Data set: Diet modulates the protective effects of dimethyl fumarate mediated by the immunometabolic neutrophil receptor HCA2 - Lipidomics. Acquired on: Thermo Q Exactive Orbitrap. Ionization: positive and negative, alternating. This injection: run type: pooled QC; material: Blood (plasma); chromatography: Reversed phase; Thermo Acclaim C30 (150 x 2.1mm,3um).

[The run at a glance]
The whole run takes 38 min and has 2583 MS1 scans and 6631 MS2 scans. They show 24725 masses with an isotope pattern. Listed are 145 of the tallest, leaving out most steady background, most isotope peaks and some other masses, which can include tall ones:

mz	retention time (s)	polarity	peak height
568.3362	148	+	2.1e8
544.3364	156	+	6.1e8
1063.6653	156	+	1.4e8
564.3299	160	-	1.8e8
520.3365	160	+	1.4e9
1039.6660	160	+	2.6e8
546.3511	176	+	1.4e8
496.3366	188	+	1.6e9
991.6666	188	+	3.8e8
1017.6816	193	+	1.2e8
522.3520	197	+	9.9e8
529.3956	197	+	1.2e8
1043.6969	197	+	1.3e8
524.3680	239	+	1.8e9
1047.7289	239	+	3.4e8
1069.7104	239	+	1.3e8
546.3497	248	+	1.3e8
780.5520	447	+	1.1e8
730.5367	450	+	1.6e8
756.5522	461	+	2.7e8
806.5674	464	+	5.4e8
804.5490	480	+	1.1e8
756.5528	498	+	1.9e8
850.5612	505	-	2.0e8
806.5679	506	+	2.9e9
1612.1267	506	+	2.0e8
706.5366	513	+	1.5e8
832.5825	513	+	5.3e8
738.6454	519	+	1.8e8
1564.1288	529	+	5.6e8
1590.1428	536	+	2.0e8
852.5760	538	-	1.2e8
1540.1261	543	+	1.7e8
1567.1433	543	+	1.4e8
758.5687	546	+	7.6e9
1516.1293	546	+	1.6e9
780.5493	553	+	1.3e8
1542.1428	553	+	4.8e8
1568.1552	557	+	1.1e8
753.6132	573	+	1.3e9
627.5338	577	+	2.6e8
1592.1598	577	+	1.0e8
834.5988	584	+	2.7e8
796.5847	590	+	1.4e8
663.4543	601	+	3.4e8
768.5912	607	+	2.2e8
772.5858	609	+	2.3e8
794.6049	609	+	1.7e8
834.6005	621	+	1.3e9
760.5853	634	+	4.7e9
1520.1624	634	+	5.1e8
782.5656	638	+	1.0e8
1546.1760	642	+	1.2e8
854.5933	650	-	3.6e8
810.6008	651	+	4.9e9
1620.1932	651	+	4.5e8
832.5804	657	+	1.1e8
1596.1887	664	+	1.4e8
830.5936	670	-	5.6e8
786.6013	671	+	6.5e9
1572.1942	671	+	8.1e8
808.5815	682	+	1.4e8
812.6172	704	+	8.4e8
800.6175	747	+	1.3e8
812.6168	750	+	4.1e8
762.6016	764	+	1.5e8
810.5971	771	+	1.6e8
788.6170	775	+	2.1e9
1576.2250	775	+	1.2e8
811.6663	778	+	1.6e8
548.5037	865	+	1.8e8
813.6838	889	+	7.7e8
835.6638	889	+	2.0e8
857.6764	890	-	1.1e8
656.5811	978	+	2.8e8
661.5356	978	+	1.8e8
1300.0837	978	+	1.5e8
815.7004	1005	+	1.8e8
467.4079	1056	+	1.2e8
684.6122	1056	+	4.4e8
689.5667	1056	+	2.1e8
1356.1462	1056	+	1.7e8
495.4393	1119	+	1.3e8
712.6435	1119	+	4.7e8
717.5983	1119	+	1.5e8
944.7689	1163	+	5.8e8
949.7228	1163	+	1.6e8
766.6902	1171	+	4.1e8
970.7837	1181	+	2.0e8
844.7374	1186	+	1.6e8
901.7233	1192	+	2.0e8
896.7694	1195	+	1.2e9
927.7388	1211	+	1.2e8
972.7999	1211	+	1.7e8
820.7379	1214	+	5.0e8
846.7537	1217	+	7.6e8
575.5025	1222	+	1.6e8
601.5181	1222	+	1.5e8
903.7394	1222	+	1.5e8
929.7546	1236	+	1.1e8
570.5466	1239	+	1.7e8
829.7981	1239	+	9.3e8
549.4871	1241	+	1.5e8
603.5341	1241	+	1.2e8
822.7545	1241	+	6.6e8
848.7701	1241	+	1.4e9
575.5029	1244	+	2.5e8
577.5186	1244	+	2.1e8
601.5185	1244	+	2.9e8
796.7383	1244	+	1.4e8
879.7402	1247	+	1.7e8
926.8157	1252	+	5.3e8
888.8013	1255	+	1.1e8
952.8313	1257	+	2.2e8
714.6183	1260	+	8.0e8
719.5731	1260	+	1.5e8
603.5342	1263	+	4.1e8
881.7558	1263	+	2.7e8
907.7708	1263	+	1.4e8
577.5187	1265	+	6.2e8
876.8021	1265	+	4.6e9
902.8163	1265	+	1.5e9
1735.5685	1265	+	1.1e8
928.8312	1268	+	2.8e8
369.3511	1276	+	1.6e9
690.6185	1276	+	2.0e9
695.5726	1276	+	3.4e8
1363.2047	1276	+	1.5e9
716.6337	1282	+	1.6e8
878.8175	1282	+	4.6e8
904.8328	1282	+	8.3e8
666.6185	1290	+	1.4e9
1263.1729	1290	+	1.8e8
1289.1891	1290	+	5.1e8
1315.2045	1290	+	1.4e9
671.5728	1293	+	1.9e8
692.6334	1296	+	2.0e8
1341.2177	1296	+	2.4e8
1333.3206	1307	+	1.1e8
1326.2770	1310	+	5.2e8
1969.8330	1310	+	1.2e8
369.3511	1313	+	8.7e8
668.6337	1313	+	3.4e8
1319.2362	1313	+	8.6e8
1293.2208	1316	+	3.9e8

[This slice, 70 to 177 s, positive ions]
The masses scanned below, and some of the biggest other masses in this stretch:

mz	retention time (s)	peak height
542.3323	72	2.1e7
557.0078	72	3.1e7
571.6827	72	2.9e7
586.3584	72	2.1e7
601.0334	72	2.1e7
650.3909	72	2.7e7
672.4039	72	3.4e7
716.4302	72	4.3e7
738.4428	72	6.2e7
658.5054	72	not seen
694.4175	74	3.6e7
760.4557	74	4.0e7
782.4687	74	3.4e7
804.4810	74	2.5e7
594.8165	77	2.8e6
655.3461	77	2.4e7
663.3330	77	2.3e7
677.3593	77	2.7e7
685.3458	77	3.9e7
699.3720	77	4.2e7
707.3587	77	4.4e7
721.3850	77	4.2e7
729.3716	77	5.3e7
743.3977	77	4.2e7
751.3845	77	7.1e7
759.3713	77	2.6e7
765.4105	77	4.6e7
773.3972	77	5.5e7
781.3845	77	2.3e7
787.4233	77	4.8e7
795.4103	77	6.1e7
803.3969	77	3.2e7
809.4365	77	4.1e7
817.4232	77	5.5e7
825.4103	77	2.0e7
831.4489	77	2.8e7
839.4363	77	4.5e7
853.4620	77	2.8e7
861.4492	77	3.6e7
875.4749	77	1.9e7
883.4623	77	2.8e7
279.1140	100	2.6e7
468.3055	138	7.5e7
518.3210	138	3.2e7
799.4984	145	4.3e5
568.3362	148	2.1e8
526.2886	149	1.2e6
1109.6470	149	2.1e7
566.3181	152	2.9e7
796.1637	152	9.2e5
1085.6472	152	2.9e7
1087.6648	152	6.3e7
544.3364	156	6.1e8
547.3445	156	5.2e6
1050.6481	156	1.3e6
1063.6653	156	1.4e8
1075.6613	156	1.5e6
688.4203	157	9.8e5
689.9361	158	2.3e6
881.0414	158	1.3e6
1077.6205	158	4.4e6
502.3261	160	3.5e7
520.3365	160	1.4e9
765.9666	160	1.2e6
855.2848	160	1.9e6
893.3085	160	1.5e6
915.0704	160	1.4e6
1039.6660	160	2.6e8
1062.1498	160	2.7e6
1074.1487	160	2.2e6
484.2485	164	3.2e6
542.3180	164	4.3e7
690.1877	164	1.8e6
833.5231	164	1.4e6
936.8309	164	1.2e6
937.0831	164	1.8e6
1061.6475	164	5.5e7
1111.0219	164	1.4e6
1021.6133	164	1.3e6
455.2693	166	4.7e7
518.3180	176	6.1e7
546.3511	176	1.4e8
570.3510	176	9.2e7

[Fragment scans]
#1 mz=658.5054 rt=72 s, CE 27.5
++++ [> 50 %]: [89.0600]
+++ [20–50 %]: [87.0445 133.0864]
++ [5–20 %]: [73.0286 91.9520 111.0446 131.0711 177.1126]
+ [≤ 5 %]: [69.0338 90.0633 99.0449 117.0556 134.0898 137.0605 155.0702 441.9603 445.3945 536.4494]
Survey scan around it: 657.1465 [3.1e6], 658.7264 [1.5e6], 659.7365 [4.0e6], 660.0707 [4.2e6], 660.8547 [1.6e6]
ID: Likely formula C33H68O11 ([M+NH4]+, ion C33H72NO11+).
Ranked candidates for C33H68O11 [M+NH4]+: C13-Alcohol-10-ethoxylate, CCCCCCCCCCCCCOCCOCCOCCOCCOCCOCCOCCOCCOCCOCCO 0.22 | CCCCCCCCCCCC(C)OCCOCCOCCOCCOCCOCCOCCOCCOCCOCCO 0.20 | CC(C)CCCCCCCCCCOCCOCCOCCOCCOCCOCCOCCOCCOCCOCCO 0.05 | other 0.53

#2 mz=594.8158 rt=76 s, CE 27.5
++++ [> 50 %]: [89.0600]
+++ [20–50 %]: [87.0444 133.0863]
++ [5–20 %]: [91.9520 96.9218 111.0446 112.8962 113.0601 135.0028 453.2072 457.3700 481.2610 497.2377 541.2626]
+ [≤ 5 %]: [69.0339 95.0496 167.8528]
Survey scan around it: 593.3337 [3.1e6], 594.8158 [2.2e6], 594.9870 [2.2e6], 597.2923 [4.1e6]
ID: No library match. Formula: undetermined. Small ions: 89.0600 C4H9O2+, 87.0444 C4H7O2+. Commonly read as 89.0600 (polyethylene glycol unit), though other structures fit. The spectrum may be mixed.

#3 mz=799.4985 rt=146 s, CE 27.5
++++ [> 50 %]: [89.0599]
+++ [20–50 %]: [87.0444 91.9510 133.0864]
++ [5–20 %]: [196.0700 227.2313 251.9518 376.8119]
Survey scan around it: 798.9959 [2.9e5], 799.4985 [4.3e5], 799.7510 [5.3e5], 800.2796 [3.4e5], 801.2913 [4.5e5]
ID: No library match. Formula: undetermined. Small ions: 89.0599 C4H9O2+, 87.0444 C4H7O2+. Commonly read as 89.0599 (polyethylene glycol unit), though other structures fit. The spectrum may be mixed.

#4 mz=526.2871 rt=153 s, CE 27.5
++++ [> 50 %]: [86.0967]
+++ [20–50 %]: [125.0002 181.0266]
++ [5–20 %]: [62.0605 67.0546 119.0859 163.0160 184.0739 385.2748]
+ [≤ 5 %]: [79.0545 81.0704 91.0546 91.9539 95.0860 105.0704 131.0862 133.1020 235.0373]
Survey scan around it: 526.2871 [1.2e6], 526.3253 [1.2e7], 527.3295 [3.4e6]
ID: Assigned ions: 181.0266 C5H10O5P+, 86.0967 C5H12N+. Best ion formula, uncertain: C27H45NO7P+. The spectrum may be mixed.

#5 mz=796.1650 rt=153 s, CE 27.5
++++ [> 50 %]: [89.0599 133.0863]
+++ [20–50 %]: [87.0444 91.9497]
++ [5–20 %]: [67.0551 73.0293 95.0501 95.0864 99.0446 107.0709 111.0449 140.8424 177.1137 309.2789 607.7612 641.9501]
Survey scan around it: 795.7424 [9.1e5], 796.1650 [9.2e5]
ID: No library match. Formula: undetermined. Small ions: 95.0864 C7H11+, 95.0501 C6H7O+, 89.0599 C4H9O2+, 87.0444 C4H7O2+, 73.0293 C3H5O2+. Commonly read as 89.0599 (polyethylene glycol unit), though other structures fit.

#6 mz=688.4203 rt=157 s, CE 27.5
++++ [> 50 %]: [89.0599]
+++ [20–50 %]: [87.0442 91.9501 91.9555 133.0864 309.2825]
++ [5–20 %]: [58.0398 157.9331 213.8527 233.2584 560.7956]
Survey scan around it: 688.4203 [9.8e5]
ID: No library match. Formula: undetermined. Small ions: 89.0599 C4H9O2+, 87.0442 C4H7O2+. Commonly read as 89.0599 (polyethylene glycol unit), though other structures fit.

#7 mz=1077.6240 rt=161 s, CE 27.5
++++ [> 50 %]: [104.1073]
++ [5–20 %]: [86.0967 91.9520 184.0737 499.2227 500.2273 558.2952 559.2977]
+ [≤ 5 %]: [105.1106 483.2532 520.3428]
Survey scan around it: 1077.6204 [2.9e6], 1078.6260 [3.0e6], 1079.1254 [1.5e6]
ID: Best ion formula, uncertain: C52H100KN2O14P2+. This ion alone may not settle the call.

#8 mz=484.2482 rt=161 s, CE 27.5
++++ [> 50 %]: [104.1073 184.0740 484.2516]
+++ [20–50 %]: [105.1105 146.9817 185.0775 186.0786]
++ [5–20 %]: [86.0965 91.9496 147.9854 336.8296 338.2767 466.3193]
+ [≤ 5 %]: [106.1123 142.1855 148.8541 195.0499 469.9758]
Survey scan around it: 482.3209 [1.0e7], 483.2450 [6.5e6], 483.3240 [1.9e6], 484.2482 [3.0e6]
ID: Best ion formula, uncertain: C24H39NO7P+. Possibly formed in the source.

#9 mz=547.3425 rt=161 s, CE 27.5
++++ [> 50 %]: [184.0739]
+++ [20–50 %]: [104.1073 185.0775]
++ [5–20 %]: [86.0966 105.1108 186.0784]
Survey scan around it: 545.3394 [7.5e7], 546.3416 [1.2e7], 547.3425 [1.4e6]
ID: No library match. Formula: undetermined. Small ions: 104.1073 C5H14NO+, 86.0966 C5H12N+. Commonly read as 104.1073 (choline), though other structures fit.

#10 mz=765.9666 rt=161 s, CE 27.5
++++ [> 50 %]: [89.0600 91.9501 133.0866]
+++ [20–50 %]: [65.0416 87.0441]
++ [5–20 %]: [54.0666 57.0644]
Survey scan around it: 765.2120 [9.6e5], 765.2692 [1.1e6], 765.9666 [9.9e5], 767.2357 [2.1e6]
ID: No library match. Formula: undetermined. Small ions: 89.0600 C4H9O2+, 87.0441 C4H7O2+. Commonly read as 89.0600 (polyethylene glycol unit), though other structures fit.

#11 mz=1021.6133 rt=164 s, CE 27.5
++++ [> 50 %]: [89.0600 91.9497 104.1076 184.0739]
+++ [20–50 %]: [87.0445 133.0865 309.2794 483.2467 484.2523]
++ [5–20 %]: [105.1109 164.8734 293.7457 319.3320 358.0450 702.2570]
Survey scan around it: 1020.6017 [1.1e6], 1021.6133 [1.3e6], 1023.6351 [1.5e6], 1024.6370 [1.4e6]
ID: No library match. Formula: undetermined. Small ions: 104.1076 C5H14NO+, 89.0600 C4H9O2+, 87.0445 C4H7O2+. Commonly read as 104.1076 (choline), 89.0600 (polyethylene glycol unit), though other structures fit.

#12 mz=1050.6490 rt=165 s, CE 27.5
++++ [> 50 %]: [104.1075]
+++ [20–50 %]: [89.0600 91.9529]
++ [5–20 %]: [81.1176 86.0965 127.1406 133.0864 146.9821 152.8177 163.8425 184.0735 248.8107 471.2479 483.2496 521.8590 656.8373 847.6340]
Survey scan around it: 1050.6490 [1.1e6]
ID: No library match. Formula: undetermined. Small ions: 104.1075 C5H14NO+, 89.0600 C4H9O2+, 86.0965 C5H12N+. Commonly read as 104.1075 (choline), 89.0600 (polyethylene glycol unit), though other structures fit.

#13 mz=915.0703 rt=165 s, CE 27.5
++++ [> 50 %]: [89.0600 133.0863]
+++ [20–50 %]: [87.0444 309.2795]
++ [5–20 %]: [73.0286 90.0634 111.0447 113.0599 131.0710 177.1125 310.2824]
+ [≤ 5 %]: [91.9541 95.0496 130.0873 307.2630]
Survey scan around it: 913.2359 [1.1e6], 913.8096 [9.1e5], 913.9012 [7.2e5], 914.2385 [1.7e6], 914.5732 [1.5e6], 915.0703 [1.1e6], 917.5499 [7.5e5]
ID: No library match. Formula: undetermined. Small ions: 89.0600 C4H9O2+, 87.0444 C4H7O2+, 73.0286 C3H5O2+. Commonly read as 89.0600 (polyethylene glycol unit), though other structures fit. The spectrum may be mixed.

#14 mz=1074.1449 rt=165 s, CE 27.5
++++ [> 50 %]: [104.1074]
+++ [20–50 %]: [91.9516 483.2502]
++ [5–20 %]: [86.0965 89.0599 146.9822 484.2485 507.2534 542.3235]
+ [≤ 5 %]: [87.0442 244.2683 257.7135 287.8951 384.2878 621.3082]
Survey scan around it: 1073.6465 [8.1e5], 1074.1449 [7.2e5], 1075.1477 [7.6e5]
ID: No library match. Formula: undetermined. Small ions: 104.1074 C5H14NO+, 89.0599 C4H9O2+, 86.0965 C5H12N+. Commonly read as 104.1074 (choline), though other structures fit. The spectrum may be mixed.

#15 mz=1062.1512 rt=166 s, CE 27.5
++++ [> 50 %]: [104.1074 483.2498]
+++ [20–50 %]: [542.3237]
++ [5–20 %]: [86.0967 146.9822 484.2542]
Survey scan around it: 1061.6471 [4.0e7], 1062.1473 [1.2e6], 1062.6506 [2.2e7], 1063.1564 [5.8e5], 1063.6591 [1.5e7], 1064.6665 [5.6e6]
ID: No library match. Formula: undetermined. Small ions: 104.1074 C5H14NO+, 86.0967 C5H12N+. Commonly read as 104.1074 (choline), though other structures fit. The spectrum may be mixed.

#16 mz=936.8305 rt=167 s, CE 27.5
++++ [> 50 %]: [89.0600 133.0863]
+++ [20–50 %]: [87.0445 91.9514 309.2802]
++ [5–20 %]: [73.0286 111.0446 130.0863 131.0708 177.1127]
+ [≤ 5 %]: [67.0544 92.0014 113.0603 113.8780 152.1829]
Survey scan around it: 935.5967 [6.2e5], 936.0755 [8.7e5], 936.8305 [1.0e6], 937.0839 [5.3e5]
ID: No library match. Formula: undetermined. Small ions: 89.0600 C4H9O2+, 87.0445 C4H7O2+, 73.0286 C3H5O2+. Commonly read as 89.0600 (polyethylene glycol unit), though other structures fit.

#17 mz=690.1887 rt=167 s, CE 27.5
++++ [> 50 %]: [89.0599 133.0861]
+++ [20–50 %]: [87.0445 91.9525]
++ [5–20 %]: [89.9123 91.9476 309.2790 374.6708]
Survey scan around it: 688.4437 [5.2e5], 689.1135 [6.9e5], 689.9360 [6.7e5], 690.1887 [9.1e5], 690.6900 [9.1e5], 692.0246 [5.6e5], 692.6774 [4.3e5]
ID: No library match. Formula: undetermined. Small ions: 89.0599 C4H9O2+, 87.0445 C4H7O2+. Commonly read as 89.0599 (polyethylene glycol unit), though other structures fit.

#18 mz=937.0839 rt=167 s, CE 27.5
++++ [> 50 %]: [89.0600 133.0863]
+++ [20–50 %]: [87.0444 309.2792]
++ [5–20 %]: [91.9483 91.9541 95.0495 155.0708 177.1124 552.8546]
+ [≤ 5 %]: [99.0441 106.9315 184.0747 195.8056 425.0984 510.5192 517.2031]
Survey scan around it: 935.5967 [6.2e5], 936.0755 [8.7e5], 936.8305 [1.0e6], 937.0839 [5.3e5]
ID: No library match. Formula: undetermined. Small ions: 89.0600 C4H9O2+, 87.0444 C4H7O2+. Commonly read as 89.0600 (polyethylene glycol unit), though other structures fit. The spectrum may be mixed.

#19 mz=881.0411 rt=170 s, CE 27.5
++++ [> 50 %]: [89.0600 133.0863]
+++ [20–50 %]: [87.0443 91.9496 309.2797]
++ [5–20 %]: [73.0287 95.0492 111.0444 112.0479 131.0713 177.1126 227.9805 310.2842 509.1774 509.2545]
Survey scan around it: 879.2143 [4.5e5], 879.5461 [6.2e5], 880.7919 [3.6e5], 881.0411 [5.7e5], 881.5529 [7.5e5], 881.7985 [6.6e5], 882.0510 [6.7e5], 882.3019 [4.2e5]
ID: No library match. Formula: undetermined. Small ions: 131.0713 C6H11O3+, 89.0600 C4H9O2+, 87.0443 C4H7O2+, 73.0287 C3H5O2+. Commonly read as 89.0600 (polyethylene glycol unit), though other structures fit.

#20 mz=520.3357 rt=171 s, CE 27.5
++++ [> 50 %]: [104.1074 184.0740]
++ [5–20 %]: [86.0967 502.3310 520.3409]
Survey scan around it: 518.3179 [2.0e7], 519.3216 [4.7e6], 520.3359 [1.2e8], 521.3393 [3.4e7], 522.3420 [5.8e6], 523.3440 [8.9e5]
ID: A weak lead: LPC 18:2, C26H50NO7P, [M+H]+.

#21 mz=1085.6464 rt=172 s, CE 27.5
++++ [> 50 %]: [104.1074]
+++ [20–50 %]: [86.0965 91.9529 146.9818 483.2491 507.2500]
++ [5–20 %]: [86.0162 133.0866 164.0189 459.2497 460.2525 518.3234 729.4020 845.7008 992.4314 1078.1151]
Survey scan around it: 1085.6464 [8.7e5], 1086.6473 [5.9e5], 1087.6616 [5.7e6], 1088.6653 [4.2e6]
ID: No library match. Formula: undetermined. Small ions: 104.1074 C5H14NO+, 86.0965 C5H12N+. Commonly read as 104.1074 (choline), 86.0965 (leucine or isoleucine immonium), though other structures fit.

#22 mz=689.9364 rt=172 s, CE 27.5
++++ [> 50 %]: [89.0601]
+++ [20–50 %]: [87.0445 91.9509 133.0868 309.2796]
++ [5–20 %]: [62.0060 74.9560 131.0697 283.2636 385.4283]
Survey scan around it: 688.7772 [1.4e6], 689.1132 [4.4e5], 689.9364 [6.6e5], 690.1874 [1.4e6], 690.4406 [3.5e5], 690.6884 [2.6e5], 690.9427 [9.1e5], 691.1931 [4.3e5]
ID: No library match. Formula: undetermined. Small ions: 89.0601 C4H9O2+, 87.0445 C4H7O2+. Commonly read as 89.0601 (polyethylene glycol unit), though other structures fit. The spectrum may be mixed.

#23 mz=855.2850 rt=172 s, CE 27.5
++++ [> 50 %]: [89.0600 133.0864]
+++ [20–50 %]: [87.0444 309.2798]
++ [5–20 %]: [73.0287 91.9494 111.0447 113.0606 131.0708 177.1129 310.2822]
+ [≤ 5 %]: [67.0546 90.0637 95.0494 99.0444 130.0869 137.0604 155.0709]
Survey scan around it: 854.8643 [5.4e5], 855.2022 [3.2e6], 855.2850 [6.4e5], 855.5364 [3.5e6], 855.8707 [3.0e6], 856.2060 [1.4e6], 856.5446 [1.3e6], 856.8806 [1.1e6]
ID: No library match. Formula: undetermined. Small ions: 113.0606 C6H9O2+, 89.0600 C4H9O2+, 87.0444 C4H7O2+, 73.0287 C3H5O2+. Commonly read as 89.0600 (polyethylene glycol unit), though other structures fit. The spectrum may be mixed.

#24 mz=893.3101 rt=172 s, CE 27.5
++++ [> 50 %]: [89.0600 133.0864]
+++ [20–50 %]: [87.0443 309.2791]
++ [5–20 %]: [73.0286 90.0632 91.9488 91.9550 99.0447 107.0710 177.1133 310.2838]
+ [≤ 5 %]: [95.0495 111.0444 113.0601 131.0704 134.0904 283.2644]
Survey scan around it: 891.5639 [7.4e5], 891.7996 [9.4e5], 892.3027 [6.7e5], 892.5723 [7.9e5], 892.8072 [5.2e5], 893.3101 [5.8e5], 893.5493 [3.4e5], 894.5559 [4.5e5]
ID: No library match. Formula: undetermined. Small ions: 107.0710 C4H11O3+, 89.0600 C4H9O2+, 87.0443 C4H7O2+, 73.0286 C3H5O2+. Commonly read as 89.0600 (polyethylene glycol unit), though other structures fit.

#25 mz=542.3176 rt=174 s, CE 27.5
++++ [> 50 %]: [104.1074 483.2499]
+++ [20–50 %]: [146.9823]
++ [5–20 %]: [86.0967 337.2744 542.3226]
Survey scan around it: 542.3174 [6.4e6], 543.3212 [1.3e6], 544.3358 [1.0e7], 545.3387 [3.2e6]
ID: Appears at about the same time as scan 20, and the two masses fit one molecule, C26H50NO7P, as [M+H]+ there and [M+Na]+ here. The ion is then C26H50NNaO7P+.

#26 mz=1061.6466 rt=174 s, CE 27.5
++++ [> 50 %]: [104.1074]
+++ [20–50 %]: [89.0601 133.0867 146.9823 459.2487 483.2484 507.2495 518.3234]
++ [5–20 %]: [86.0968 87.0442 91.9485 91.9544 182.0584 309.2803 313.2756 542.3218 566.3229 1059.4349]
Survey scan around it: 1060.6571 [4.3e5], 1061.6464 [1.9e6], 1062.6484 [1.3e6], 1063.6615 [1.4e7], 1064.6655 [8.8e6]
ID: Comes out with scan 20, and together they fit one molecule, C26H50NO7P, as [M+H]+ there and [2M+Na]+ here. Probably LPC 18:2, C26H50NO7P, as [2M+Na]+. This ion alone may not settle the call.

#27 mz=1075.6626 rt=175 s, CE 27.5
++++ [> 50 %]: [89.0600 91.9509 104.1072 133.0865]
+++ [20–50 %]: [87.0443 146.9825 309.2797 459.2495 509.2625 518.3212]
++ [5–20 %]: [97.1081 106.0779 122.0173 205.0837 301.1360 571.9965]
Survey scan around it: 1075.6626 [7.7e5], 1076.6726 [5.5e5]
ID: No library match. Formula: undetermined. Small ions: 104.1072 C5H14NO+, 89.0600 C4H9O2+, 87.0443 C4H7O2+. Commonly read as 104.1072 (choline), 89.0600 (polyethylene glycol unit), though other structures fit.

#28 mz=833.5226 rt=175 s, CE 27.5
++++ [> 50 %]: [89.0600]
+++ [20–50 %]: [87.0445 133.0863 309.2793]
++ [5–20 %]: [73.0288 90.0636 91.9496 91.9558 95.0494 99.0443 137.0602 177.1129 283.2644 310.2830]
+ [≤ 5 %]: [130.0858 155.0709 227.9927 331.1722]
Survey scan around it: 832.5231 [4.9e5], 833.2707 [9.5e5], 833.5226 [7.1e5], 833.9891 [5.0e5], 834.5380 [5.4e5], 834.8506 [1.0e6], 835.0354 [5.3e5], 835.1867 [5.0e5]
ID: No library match. Formula: undetermined. Small ions: 89.0600 C4H9O2+, 87.0445 C4H7O2+, 73.0288 C3H5O2+. Commonly read as 89.0600 (polyethylene glycol unit), though other structures fit. The spectrum may be mixed.

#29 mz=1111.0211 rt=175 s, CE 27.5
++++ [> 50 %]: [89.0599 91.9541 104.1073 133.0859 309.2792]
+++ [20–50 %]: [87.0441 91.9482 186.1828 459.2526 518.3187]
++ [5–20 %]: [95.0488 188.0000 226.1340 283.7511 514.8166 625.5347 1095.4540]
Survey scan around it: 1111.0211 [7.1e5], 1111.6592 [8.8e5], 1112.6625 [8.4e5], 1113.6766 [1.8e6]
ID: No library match. Formula: undetermined. Small ions: 104.1073 C5H14NO+, 89.0599 C4H9O2+, 87.0441 C4H7O2+. Commonly read as 104.1073 (choline), 89.0599 (polyethylene glycol unit), though other structures fit.

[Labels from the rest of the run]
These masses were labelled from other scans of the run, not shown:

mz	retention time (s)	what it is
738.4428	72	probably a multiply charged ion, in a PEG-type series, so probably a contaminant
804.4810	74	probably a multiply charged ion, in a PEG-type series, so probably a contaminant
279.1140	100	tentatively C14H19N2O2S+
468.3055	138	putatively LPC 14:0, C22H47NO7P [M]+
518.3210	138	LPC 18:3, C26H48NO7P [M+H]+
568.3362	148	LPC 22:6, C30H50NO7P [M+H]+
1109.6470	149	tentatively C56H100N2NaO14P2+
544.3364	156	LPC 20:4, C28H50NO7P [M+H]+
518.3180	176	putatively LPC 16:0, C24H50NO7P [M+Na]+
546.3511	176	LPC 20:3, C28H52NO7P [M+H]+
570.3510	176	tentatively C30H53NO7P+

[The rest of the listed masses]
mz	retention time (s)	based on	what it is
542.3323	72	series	probably a PEG-type polymer or detergent, in a series 44.026 Da apart in neutral mass
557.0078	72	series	probably a PEG-type polymer or detergent, in a series 44.026 Da apart in neutral mass
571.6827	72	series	probably a PEG-type polymer or detergent, in a series 44.026 Da apart in neutral mass
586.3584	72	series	probably a PEG-type polymer or detergent, in a series 44.026 Da apart in neutral mass
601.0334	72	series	probably a PEG-type polymer or detergent, in a series 44.026 Da apart in neutral mass
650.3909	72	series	probably a PEG-type polymer or detergent, in a series 44.026 Da apart in neutral mass
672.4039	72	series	probably a PEG-type polymer or detergent, in a series 44.026 Da apart in neutral mass
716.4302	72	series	probably a PEG-type polymer or detergent, in a series 44.026 Da apart in neutral mass
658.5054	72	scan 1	probably C33H68O11 [M+NH4]+ (not in the survey scan, so doubtful)
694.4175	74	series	probably a PEG-type polymer or detergent, in a series 44.026 Da apart in neutral mass
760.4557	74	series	probably a PEG-type polymer or detergent, in a series 44.026 Da apart in neutral mass
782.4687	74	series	probably a PEG-type polymer or detergent, in a series 44.026 Da apart in neutral mass
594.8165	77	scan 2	no label
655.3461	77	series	probably a PEG-type polymer or detergent, in a series 44.026 Da apart in neutral mass
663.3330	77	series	probably a PEG-type polymer or detergent, in a series 44.026 Da apart in neutral mass
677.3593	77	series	probably a PEG-type polymer or detergent, in a series 44.026 Da apart in neutral mass
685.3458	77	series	probably a PEG-type polymer or detergent, in a series 44.026 Da apart in neutral mass
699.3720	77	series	probably a PEG-type polymer or detergent, in a series 44.026 Da apart in neutral mass
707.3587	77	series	probably a PEG-type polymer or detergent, in a series 44.026 Da apart in neutral mass
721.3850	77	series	probably a PEG-type polymer or detergent, in a series 44.026 Da apart in neutral mass
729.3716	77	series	probably a PEG-type polymer or detergent, in a series 44.026 Da apart in neutral mass
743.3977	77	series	probably a PEG-type polymer or detergent, in a series 44.026 Da apart in neutral mass
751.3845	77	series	probably a PEG-type polymer or detergent, in a series 44.026 Da apart in neutral mass
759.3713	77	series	probably a PEG-type polymer or detergent, in a series 44.026 Da apart in neutral mass
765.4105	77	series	probably a PEG-type polymer or detergent, in a series 44.026 Da apart in neutral mass
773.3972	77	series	probably a PEG-type polymer or detergent, in a series 44.026 Da apart in neutral mass
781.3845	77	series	probably a PEG-type polymer or detergent, in a series 44.026 Da apart in neutral mass
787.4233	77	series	probably a PEG-type polymer or detergent, in a series 44.026 Da apart in neutral mass
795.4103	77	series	probably a PEG-type polymer or detergent, in a series 44.026 Da apart in neutral mass
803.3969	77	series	probably a PEG-type polymer or detergent, in a series 44.026 Da apart in neutral mass
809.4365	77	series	probably a PEG-type polymer or detergent, in a series 44.026 Da apart in neutral mass
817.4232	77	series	probably a PEG-type polymer or detergent, in a series 44.026 Da apart in neutral mass
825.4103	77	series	probably a PEG-type polymer or detergent, in a series 44.026 Da apart in neutral mass
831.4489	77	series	probably a PEG-type polymer or detergent, in a series 44.026 Da apart in neutral mass
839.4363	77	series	probably a PEG-type polymer or detergent, in a series 44.026 Da apart in neutral mass
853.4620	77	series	probably a PEG-type polymer or detergent, in a series 44.026 Da apart in neutral mass
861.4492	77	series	probably a PEG-type polymer or detergent, in a series 44.026 Da apart in neutral mass
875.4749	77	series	probably a PEG-type polymer or detergent, in a series 44.026 Da apart in neutral mass
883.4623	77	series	probably a PEG-type polymer or detergent, in a series 44.026 Da apart in neutral mass
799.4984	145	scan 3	no label
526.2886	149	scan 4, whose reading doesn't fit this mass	no label
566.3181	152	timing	probably [M+Na]+ of the molecule that gives 544.3364 (LPC 20:4)
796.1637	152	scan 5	no label
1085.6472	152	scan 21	no label
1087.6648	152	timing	probably [2M+H]+ of the molecule that gives 544.3364 (LPC 20:4)
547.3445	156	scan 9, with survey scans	probably an isotope peak of 544.3364
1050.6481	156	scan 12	no label
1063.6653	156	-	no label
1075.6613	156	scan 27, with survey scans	probably an isotope peak of 1073.6494
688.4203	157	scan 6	no label
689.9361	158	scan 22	no label
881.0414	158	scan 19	no label
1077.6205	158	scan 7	tentatively C52H100KN2O14P2+
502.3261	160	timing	probably [M+H-H2O]+ of the molecule that gives 1061.6475 (likely LPC 18:2)
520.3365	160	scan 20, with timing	probably [M+H]+ of the molecule that gives 1061.6475 (likely LPC 18:2)
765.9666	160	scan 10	no label
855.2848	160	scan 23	no label
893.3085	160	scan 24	no label
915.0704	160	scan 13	no label
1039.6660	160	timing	probably [2M+H]+ of the molecule that gives 1061.6475 (likely LPC 18:2)
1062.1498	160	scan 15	no label
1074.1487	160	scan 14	no label
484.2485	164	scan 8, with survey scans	probably an isotope peak of 483.2448, and not the ion that its scan alone suggests
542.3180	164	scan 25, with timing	probably [M+Na]+ of the molecule that gives 1061.6475 (likely LPC 18:2)
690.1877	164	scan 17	no label
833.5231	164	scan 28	no label
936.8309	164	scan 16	no label
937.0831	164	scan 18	no label
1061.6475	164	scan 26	likely LPC 18:2, C26H50NO7P [2M+Na]+
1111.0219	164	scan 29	no label
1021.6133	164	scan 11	no label
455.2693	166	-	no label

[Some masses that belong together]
- At 156 s, 3 masses probably come from one molecule, LPC 20:4 (C28H50NO7P): 544.3364 [M+H]+, 566.3181 [M+Na]+ and 1087.6648 [2M+H]+.
- At 164 s, 5 masses probably come from one molecule, likely LPC 18:2 (C26H50NO7P): 1061.6475 [2M+Na]+, 520.3365 [M+H]+, 542.3180 [M+Na]+, 502.3261 [M+H-H2O]+ and 1039.6660 [2M+H]+.